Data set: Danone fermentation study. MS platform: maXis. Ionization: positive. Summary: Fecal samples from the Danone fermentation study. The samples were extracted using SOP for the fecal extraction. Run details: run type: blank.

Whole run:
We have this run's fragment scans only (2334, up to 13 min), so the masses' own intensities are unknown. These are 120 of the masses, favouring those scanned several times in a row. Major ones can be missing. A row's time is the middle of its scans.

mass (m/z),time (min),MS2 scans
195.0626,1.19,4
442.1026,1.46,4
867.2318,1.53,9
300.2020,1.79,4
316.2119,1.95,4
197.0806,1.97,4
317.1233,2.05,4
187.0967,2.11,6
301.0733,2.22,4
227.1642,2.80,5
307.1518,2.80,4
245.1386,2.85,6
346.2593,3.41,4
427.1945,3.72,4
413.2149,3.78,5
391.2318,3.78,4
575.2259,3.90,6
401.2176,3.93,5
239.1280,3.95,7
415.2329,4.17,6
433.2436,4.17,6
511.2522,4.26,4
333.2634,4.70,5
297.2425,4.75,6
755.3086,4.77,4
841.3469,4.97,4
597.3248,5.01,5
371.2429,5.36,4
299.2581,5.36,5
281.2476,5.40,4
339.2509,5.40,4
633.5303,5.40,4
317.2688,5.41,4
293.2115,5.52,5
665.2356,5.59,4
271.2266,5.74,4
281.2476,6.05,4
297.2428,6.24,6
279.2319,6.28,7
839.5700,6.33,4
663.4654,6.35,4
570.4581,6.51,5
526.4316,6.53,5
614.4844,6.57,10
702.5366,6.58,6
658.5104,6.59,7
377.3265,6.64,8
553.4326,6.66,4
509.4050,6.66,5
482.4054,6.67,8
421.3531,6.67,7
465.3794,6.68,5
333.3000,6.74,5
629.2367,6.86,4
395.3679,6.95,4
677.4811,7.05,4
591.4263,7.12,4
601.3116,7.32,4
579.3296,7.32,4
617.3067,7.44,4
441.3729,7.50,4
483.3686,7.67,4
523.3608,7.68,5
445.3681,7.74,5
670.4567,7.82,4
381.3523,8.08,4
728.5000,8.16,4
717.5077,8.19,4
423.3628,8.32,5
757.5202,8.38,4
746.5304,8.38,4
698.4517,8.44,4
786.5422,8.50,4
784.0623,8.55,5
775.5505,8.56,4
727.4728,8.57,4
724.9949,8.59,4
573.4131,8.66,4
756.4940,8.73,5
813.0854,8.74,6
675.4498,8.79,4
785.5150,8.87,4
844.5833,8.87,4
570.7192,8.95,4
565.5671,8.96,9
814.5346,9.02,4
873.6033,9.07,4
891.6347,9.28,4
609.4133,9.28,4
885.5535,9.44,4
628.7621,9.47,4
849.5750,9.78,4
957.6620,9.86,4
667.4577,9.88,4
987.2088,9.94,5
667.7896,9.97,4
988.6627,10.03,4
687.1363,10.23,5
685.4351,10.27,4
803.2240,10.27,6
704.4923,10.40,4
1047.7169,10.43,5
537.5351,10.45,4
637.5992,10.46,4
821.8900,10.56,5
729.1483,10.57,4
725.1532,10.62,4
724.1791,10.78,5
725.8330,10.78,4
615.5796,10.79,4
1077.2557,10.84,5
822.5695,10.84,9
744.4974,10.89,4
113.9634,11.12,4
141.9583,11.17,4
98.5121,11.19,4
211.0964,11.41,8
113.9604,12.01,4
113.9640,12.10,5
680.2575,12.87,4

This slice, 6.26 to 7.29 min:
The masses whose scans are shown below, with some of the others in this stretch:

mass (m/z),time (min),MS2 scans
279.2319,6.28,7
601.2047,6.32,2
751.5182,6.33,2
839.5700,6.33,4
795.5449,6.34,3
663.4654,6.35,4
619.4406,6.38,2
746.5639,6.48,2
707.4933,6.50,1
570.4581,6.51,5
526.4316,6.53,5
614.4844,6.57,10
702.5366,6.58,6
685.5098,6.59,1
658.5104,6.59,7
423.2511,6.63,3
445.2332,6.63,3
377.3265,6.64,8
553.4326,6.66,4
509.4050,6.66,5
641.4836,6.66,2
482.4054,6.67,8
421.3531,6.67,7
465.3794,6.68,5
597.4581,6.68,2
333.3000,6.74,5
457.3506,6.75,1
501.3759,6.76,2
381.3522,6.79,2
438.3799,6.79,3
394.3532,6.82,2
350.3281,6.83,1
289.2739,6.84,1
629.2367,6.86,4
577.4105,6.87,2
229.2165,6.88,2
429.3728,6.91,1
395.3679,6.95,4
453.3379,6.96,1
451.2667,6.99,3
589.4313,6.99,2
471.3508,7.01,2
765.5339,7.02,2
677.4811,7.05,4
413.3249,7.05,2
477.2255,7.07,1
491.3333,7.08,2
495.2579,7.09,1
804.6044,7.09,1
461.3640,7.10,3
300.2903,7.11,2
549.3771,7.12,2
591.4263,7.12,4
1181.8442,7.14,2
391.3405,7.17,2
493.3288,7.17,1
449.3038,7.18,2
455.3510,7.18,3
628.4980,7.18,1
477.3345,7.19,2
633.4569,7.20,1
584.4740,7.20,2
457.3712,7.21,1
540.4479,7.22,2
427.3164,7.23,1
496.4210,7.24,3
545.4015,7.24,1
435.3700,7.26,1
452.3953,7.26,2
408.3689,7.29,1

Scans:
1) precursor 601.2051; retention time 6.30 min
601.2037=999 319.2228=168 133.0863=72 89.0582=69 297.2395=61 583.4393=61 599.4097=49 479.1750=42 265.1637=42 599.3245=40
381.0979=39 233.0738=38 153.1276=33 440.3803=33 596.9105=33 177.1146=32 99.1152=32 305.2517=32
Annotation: Best ion formula, uncertain: C32H34NaO10+. This scan alone may not settle the call.

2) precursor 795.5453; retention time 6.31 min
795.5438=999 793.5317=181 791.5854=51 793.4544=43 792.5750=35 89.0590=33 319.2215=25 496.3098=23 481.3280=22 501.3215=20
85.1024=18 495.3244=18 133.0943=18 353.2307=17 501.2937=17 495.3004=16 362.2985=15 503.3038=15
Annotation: Best ion formula, uncertain: C39H80NaO14+. This ion alone may not settle the call.

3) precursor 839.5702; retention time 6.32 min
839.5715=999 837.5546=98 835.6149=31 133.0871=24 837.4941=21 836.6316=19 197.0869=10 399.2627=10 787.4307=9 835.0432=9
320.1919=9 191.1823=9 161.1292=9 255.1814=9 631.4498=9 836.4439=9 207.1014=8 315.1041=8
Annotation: Best ion formula, uncertain: C41H84NaO15+. This ion alone may not settle the call.

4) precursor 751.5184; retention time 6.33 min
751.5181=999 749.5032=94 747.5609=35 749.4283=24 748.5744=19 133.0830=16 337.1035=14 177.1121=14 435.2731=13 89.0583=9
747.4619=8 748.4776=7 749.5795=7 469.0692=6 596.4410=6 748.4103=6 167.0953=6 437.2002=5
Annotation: Best ion formula, uncertain: C37H76NaO13+. This ion alone may not settle the call.

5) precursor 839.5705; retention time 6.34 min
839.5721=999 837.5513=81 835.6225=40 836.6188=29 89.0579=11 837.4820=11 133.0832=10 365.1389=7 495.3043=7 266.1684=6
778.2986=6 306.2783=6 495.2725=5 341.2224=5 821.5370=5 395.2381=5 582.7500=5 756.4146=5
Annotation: Best ion formula, uncertain: C41H84NaO15+. This ion alone may not settle the call.

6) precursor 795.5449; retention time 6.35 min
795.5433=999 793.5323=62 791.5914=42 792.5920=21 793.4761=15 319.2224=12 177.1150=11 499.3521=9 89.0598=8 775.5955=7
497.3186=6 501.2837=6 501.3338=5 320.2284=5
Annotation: Best ion formula, uncertain: C39H80NaO14+. This ion alone may not settle the call.

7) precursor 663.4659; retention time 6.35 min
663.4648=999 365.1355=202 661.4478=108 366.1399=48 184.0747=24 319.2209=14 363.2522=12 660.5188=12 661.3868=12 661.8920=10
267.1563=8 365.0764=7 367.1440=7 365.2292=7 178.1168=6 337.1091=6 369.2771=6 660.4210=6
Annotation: Best ion formula, uncertain: C33H68NaO11+. This ion alone may not settle the call.

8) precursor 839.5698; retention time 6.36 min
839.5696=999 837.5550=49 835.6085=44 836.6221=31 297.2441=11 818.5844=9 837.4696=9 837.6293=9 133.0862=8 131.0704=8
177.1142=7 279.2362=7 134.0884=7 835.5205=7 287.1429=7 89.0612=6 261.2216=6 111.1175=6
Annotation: Best ion formula, uncertain: C41H84NaO15+. This ion alone may not settle the call.

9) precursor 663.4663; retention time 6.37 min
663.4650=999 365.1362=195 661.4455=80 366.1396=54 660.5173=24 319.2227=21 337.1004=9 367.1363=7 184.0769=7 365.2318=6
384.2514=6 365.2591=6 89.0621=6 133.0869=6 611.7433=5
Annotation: Best ion formula, uncertain: C33H68NaO11+. This ion alone may not settle the call.

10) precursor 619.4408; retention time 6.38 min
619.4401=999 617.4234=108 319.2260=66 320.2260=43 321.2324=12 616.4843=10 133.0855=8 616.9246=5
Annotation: Best ion formula, uncertain: C31H64NaO10+. This ion alone may not settle the call.

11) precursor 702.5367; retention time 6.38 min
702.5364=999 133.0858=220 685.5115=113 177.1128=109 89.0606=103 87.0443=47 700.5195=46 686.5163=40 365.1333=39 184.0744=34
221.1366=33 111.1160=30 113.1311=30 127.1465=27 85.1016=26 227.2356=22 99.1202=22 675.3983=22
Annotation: Neutral losses: NH3 to 685.5115. Tentatively CCCCCCCCCCCCCOCCOCCOCCOCCOCCOCCOCCOCCOCCOCCOCCO or a related isomer (C35H72O12, [M+NH4]+). (p = 0.51).
Possible structures for C35H72O12 [M+NH4]+ (probability):
41% CCCCCCCCCCCCCOCCOCCOCCOCCOCCOCCOCCOCCOCCOCCOCCO
7% CC(C)CCCCCCCCCCOCCOCCOCCOCCOCCOCCOCCOCCOCCOCCOCCO
52% something else

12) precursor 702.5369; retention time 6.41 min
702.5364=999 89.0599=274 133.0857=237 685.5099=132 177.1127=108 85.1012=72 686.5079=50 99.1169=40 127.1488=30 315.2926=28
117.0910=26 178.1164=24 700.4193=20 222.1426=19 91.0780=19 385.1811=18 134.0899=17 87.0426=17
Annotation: Neutral losses: NH3 to 685.5099. Assigned product ions: 685.5099 C35H73O12+, 177.1127 C8H17O4+, 133.0857 C6H13O3+, 89.0599 C4H9O2+. Tentatively CCCCCCCCCCCCCOCCOCCOCCOCCOCCOCCOCCOCCOCCOCCOCCO or a related isomer (C35H72O12, [M+NH4]+). (p = 0.51).
Possible structures for C35H72O12 [M+NH4]+ (probability):
41% CCCCCCCCCCCCCOCCOCCOCCOCCOCCOCCOCCOCCOCCOCCOCCO
7% CC(C)CCCCCCCCCCOCCOCCOCCOCCOCCOCCOCCOCCOCCOCCOCCO
52% something else

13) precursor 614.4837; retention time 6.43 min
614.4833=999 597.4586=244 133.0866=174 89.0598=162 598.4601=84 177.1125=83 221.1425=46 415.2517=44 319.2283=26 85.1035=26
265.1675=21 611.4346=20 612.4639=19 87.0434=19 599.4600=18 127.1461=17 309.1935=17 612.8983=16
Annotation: Neutral losses: NH3 to 597.4586. Fragment formulas: 597.4586 C31H65O10+, 133.0866 C6H13O3+. Tentatively CCCCCCCCCCCCCOCCOCCOCCOCCOCCOCCOCCOCCOCCO or a related isomer (C31H64O10, [M+NH4]+). (p = 0.51).
Possible structures for C31H64O10 [M+NH4]+ (probability):
37% CCCCCCCCCCCCCOCCOCCOCCOCCOCCOCCOCCOCCOCCO
6% CC(C)CCCCCCCCCCOCCOCCOCCOCCOCCOCCOCCOCCOCCO
4% CCCCCCCCCCC(C)COCCOCCOCCOCCOCCOCCOCCOCCOCCO
53% something else

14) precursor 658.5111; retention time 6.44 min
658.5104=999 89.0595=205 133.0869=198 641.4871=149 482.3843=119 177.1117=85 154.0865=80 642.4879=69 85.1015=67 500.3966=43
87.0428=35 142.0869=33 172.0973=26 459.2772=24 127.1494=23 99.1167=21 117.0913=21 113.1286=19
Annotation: Neutral losses: NH3 to 641.4871. Peaks explained: 133.0869 C6H13O3+, 89.0595 C4H9O2+. Best ion formula, uncertain: C33H72NO11+. (p = 0.68)

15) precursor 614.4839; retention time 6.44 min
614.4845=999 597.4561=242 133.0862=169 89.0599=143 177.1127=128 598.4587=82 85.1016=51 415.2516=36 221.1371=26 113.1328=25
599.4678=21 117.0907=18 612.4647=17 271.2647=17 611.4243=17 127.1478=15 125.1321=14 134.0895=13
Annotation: Neutral losses: NH3 to 597.4561. Fragment formulas: 597.4561 C31H65O10+, 133.0862 C6H13O3+. Tentatively CCCCCCCCCCCCCOCCOCCOCCOCCOCCOCCOCCOCCOCCO or a related isomer (C31H64O10, [M+NH4]+). (p = 0.51).
Possible structures for C31H64O10 [M+NH4]+ (probability):
37% CCCCCCCCCCCCCOCCOCCOCCOCCOCCOCCOCCOCCOCCO
6% CC(C)CCCCCCCCCCOCCOCCOCCOCCOCCOCCOCCOCCOCCO
4% CCCCCCCCCCC(C)COCCOCCOCCOCCOCCOCCOCCOCCOCCO
53% something else

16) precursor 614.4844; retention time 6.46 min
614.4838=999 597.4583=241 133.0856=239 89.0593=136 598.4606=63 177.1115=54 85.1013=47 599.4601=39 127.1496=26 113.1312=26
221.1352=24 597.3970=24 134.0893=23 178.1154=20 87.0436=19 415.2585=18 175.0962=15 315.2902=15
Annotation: Neutral losses: NH3 to 597.4583. Peaks explained: 597.4583 C31H65O10+, 177.1115 C8H17O4+, 133.0856 C6H13O3+, 89.0593 C4H9O2+. Tentatively CCCCCCCCCCCCCOCCOCCOCCOCCOCCOCCOCCOCCOCCO or a related isomer (C31H64O10, [M+NH4]+). (p = 0.51).
Possible structures for C31H64O10 [M+NH4]+ (probability):
37% CCCCCCCCCCCCCOCCOCCOCCOCCOCCOCCOCCOCCOCCO
6% CC(C)CCCCCCCCCCOCCOCCOCCOCCOCCOCCOCCOCCOCCO
4% CCCCCCCCCCC(C)COCCOCCOCCOCCOCCOCCOCCOCCOCCO
53% something else

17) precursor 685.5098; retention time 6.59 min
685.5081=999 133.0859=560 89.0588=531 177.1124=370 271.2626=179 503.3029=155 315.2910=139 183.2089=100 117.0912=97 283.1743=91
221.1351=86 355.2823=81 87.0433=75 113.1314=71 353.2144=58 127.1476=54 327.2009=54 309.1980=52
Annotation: This mass peaks at the same time as that of scan 11, and together they fit one molecule, C35H72O12, as [M+NH4]+ there and [M+H]+ here. Tentatively CCCCCCCCCCCCCOCCOCCOCCOCCOCCOCCOCCOCCOCCOCCOCCO or a related isomer (C35H72O12, [M+H]+). (p = 0.51). Class: Organooxygen compounds.
Possible structures for C35H72O12 [M+H]+ (probability):
37% CCCCCCCCCCCCCOCCOCCOCCOCCOCCOCCOCCOCCOCCOCCOCCO
4% CC(C)CCCCCCCCCCOCCOCCOCCOCCOCCOCCOCCOCCOCCOCCOCCO
59% something else

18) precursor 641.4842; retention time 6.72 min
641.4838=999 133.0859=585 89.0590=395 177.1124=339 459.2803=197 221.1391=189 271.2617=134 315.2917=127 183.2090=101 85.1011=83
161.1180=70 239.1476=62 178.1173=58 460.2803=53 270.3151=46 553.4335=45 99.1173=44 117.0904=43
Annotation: Tentatively C13-Alcohol-10-ethoxylate, CCCCCCCCCCCCCOCCOCCOCCOCCOCCOCCOCCOCCOCCOCCO or a related isomer (C33H68O11, [M+H]+). (p = 0.51). Class: Organooxygen compounds.
Possible structures for C33H68O11 [M+H]+ (probability):
34% C13-Alcohol-10-ethoxylate, CCCCCCCCCCCCCOCCOCCOCCOCCOCCOCCOCCOCCOCCOCCO
3% CC(C)CCCCCCCCCCOCCOCCOCCOCCOCCOCCOCCOCCOCCOCCO
63% something else

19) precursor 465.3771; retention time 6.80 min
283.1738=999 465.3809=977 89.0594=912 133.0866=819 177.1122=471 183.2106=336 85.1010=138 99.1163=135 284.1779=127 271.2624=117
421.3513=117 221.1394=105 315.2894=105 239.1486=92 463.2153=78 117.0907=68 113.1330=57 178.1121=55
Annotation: Peaks explained: 421.3513 C23H49O6+, 283.1738 C12H27O7+, 271.2624 C17H35O2+, 183.2106 C13H27+, 99.1163 C7H15+, 85.1010 C6H13+. C25H53O7+; most likely C25H52O7 as [M+H]+. No structure assigned. (p = 0.98).
Possible structures for C25H52O7 [M+H]+ (probability):
34% CCCCCCCCCCCCCOCCOCCOCCOCCOCCOCCO
13% CC(C)CCCCCCCCCCOCCOCCOCCOCCOCCOCCO
53% something else

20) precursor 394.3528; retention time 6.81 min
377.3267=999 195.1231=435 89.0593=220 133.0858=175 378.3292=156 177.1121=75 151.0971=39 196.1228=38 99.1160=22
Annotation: C21H48NO5+; most likely C21H44O5 as [M+NH4]+. No structure assigned. (p = 0.93). Class: Organooxygen compounds.
Possible structures for C21H44O5 [M+NH4]+ (probability):
26% 2-[2-[2-(2-tridecoxyethoxy)ethoxy]ethoxy]ethanol, CCCCCCCCCCCCCOCCOCCOCCOCCO
3% 2-[2-[2-[2-(11-methyldodecoxy)ethoxy]ethoxy]ethoxy]ethanol, CC(C)CCCCCCCCCCOCCOCCOCCOCCO
71% something else

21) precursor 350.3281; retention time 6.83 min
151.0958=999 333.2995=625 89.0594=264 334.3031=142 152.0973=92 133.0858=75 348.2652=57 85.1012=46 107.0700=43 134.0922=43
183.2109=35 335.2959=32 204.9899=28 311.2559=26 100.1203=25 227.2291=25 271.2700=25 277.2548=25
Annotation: C19H44NO4+; most likely C19H40O4 as [M+NH4]+. No structure assigned. (p = 0.95).
Possible structures for C19H40O4 [M+NH4]+ (probability):
50% 2-[2-(2-tridecoxyethoxy)ethoxy]ethanol, CCCCCCCCCCCCCOCCOCCOCCO
8% 2-[2-[2-(11-methyldodecoxy)ethoxy]ethoxy]ethanol, CC(C)CCCCCCCCCCOCCOCCOCCO
42% something else

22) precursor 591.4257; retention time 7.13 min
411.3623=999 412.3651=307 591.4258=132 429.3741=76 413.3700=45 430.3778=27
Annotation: C35H59O7+; most likely C35H58O7 as [M+H]+. No structure assigned. (p = 0.95).
Possible structures for C35H58O7 [M+H]+ (probability):
47% CCC(CCC(C)C1CCC2C3C(=O)C=C4CC(OC5OC(CO)C(O)C(O)C5O)CCC4(C)C3CCC12C)C(C)C
53% something else

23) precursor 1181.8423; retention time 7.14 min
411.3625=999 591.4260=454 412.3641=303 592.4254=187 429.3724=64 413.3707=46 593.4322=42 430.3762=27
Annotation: Elutes with scan 22, and the two masses fit one molecule, C35H58O7, as [M+H]+ there and [2M+H]+ here. That would make the ion C70H117O14+.

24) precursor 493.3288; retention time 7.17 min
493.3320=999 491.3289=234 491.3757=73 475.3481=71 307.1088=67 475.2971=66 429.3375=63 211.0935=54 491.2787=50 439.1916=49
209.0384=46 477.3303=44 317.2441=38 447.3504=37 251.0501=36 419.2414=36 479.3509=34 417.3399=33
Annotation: Best ion formula, uncertain: C30H46NaO4+. This scan alone may not settle the call.

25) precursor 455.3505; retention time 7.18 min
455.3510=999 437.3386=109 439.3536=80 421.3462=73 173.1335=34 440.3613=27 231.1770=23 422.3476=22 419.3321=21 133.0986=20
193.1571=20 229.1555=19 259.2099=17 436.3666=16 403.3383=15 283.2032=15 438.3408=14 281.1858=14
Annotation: Fragments: 419.3321 C30H43O+, 173.1335 C13H17+. Best ion formula, uncertain: C30H47O3+.

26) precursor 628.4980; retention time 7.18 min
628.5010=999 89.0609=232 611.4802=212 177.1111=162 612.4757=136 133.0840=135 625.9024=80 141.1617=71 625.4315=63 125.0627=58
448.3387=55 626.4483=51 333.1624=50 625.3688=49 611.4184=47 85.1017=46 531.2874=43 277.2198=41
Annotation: C32H70NO10+; most likely C32H66O10 as [M+NH4]+. No structure assigned.

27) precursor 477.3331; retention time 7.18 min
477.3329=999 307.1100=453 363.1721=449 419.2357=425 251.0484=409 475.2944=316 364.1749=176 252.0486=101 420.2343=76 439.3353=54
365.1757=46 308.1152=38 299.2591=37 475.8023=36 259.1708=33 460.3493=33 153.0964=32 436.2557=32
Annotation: The ion is C30H46NaO3+. This ion alone may not settle the call. Some main peaks are unassigned, so the spectrum may be mixed.

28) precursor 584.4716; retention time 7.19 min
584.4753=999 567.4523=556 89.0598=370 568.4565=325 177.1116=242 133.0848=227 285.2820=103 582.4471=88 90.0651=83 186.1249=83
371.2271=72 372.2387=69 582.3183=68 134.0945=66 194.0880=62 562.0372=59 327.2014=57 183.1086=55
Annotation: Best ion formula, uncertain: C30H66NO9+.

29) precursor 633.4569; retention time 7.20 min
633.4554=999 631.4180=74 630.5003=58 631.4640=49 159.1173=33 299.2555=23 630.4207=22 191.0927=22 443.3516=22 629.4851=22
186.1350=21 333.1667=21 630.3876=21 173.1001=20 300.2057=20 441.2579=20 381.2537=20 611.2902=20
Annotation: Best ion formula, uncertain: C32H66NaO10+. This ion alone may not settle the call.

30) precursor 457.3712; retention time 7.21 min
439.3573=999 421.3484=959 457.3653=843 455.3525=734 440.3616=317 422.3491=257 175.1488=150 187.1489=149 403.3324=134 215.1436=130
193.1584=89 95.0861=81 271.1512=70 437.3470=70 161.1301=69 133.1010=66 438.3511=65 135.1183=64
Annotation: By mass alone: 133.1010 C10H13+, 95.0861 C7H11+. No confident formula. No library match.

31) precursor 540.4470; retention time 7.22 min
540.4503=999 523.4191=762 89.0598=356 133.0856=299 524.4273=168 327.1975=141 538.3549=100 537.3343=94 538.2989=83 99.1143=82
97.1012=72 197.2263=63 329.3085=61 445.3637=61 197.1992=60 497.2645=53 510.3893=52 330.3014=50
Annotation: Neutral losses: NH3 to 523.4191. Best ion formula, uncertain: C28H62NO8+. (p = 0.58).
Possible structures for C28H58O8 [M+NH4]+ (probability):
38% CCCCCCCCCCCCCCOCCOCCOCCOCCOCCOCCOCCO
62% something else

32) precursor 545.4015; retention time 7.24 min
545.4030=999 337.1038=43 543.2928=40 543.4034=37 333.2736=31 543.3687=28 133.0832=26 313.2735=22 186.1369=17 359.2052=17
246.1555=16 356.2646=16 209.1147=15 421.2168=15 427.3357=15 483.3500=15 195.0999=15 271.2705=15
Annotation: Best ion formula, uncertain: C28H58NaO8+. This ion alone may not settle the call.

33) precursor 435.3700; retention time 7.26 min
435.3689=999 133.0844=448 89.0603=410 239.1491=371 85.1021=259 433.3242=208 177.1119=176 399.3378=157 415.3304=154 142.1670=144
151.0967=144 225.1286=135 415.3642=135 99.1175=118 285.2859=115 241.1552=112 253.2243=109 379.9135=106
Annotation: Neutral losses: HF to 415.3642. By mass alone: 99.1175 C7H15+, 89.0603 C4H9O2+, 85.1021 C6H13+. No confident formula. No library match.

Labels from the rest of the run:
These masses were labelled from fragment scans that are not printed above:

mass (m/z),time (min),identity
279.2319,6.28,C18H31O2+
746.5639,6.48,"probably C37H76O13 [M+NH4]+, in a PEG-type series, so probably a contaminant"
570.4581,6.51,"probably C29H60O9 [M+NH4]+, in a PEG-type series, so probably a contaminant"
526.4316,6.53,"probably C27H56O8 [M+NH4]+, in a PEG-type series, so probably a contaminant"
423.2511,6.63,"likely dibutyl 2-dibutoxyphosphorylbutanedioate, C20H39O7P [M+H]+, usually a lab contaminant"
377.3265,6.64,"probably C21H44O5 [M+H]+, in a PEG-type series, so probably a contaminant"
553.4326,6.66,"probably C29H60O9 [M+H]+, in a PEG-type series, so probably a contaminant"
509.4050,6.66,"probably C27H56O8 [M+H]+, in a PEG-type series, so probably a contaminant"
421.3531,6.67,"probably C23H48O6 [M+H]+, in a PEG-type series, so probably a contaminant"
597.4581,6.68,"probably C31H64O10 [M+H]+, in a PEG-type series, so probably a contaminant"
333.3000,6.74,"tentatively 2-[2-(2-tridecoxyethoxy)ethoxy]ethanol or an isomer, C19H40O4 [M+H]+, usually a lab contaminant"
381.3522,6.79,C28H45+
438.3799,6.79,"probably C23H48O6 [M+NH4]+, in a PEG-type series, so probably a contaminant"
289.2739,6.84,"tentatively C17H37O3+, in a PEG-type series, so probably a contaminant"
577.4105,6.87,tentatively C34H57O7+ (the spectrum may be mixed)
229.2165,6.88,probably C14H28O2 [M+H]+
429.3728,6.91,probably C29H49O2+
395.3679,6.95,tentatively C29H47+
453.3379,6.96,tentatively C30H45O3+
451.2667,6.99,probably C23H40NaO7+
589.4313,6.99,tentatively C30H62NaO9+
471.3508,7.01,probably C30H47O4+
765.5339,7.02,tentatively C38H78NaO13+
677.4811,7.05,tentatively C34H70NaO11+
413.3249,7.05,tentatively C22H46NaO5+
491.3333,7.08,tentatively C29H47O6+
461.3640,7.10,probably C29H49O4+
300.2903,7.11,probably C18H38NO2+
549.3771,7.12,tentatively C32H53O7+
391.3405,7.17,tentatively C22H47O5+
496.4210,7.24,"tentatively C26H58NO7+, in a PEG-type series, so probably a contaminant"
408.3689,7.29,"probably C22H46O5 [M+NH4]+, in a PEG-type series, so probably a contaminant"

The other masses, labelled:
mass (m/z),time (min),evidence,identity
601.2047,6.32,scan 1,tentatively C32H34NaO10+
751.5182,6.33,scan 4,tentatively C37H76NaO13+
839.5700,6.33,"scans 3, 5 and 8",tentatively C41H84NaO15+
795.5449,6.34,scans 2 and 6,tentatively C39H80NaO14+
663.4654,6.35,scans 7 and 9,tentatively C33H68NaO11+
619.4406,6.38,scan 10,tentatively C31H64NaO10+
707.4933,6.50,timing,"probably [M+Na]+ of the molecule that gives 685.5098 (C35H72O12), usually a lab contaminant"
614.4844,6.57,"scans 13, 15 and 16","tentatively CCCCCCCCCCCCCOCCOCCOCCOCCOCCOCCOCCOCCOCCO or an isomer, C31H64O10 [M+NH4]+, usually a lab contaminant"
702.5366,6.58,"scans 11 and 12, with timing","probably [M+NH4]+ of the molecule that gives 685.5098 (C35H72O12), usually a lab contaminant"
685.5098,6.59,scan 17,"tentatively CCCCCCCCCCCCCOCCOCCOCCOCCOCCOCCOCCOCCOCCOCCOCCO or an isomer, C35H72O12 [M+H]+, usually a lab contaminant"
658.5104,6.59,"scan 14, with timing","probably [M+NH4]+ of the molecule that gives 641.4836 (tentatively C13-Alcohol-10-ethoxylate or an isomer), usually a lab contaminant"
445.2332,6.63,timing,"probably [M+Na]+ of the molecule that gives 423.2511 (likely dibutyl 2-dibutoxyphosphorylbutanedioate), usually a lab contaminant"
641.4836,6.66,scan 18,"tentatively C13-Alcohol-10-ethoxylate or an isomer, C33H68O11 [M+H]+, usually a lab contaminant"
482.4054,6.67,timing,"probably [M+NH4]+ of the molecule that gives 465.3794 (C25H52O7), in a PEG-type series, so probably a contaminant"
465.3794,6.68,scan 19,"probably C25H52O7 [M+H]+, in a PEG-type series, so probably a contaminant"
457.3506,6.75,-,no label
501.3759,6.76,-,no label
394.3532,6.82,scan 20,"probably C21H44O5 [M+NH4]+, in a PEG-type series, so probably a contaminant"
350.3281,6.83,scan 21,"probably C19H40O4 [M+NH4]+, in a PEG-type series, so probably a contaminant"
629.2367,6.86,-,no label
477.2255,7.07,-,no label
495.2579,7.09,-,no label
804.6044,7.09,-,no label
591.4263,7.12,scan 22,probably C35H58O7 [M+H]+
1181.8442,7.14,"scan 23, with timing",probably [2M+H]+ of the molecule that gives 591.4263 (C35H58O7)
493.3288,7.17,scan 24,tentatively C30H46NaO4+
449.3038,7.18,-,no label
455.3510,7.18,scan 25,tentatively C30H47O3+
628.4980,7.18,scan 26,"probably C32H66O10 [M+NH4]+, in a PEG-type series, so probably a contaminant"
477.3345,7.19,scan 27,probably C30H46NaO3+ (the spectrum may be mixed)
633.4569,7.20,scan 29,tentatively C32H66NaO10+
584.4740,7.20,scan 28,"tentatively C30H66NO9+, in a PEG-type series, so probably a contaminant"
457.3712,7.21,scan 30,no label
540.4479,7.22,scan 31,"tentatively C28H62NO8+, in a PEG-type series, so probably a contaminant"
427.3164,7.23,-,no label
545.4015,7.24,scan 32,tentatively C28H58NaO8+
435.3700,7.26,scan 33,no label
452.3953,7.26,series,"likely a PEG-type polymer or detergent, in a series with steps of C2H4O"

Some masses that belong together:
- At 6.59 min, 3 masses probably come from one molecule, tentatively CCCCCCCCCCCCCOCCOCCOCCOCCOCCOCCOCCOCCOCCOCCOCCO or an isomer (C35H72O12), usually a lab contaminant: 685.5098 [M+H]+, 707.4933 [M+Na]+ and 702.5366 [M+NH4]+.
- At 6.63 min, 2 masses probably come from one molecule, likely dibutyl 2-dibutoxyphosphorylbutanedioate (C20H39O7P), usually a lab contaminant: 423.2511 [M+H]+ and 445.2332 [M+Na]+.
- At 6.66 min, 2 masses probably come from one molecule, tentatively C13-Alcohol-10-ethoxylate or an isomer (C33H68O11), usually a lab contaminant: 641.4836 [M+H]+ and 658.5104 [M+NH4]+.
- At 6.68 min, 2 masses probably come from one molecule, C25H52O7, in a PEG-type series, so probably a contaminant: 465.3794 [M+H]+ and 482.4054 [M+NH4]+.
- At 7.12 min, 2 masses probably come from one molecule, C35H58O7: 591.4263 [M+H]+ and 1181.8442 [2M+H]+.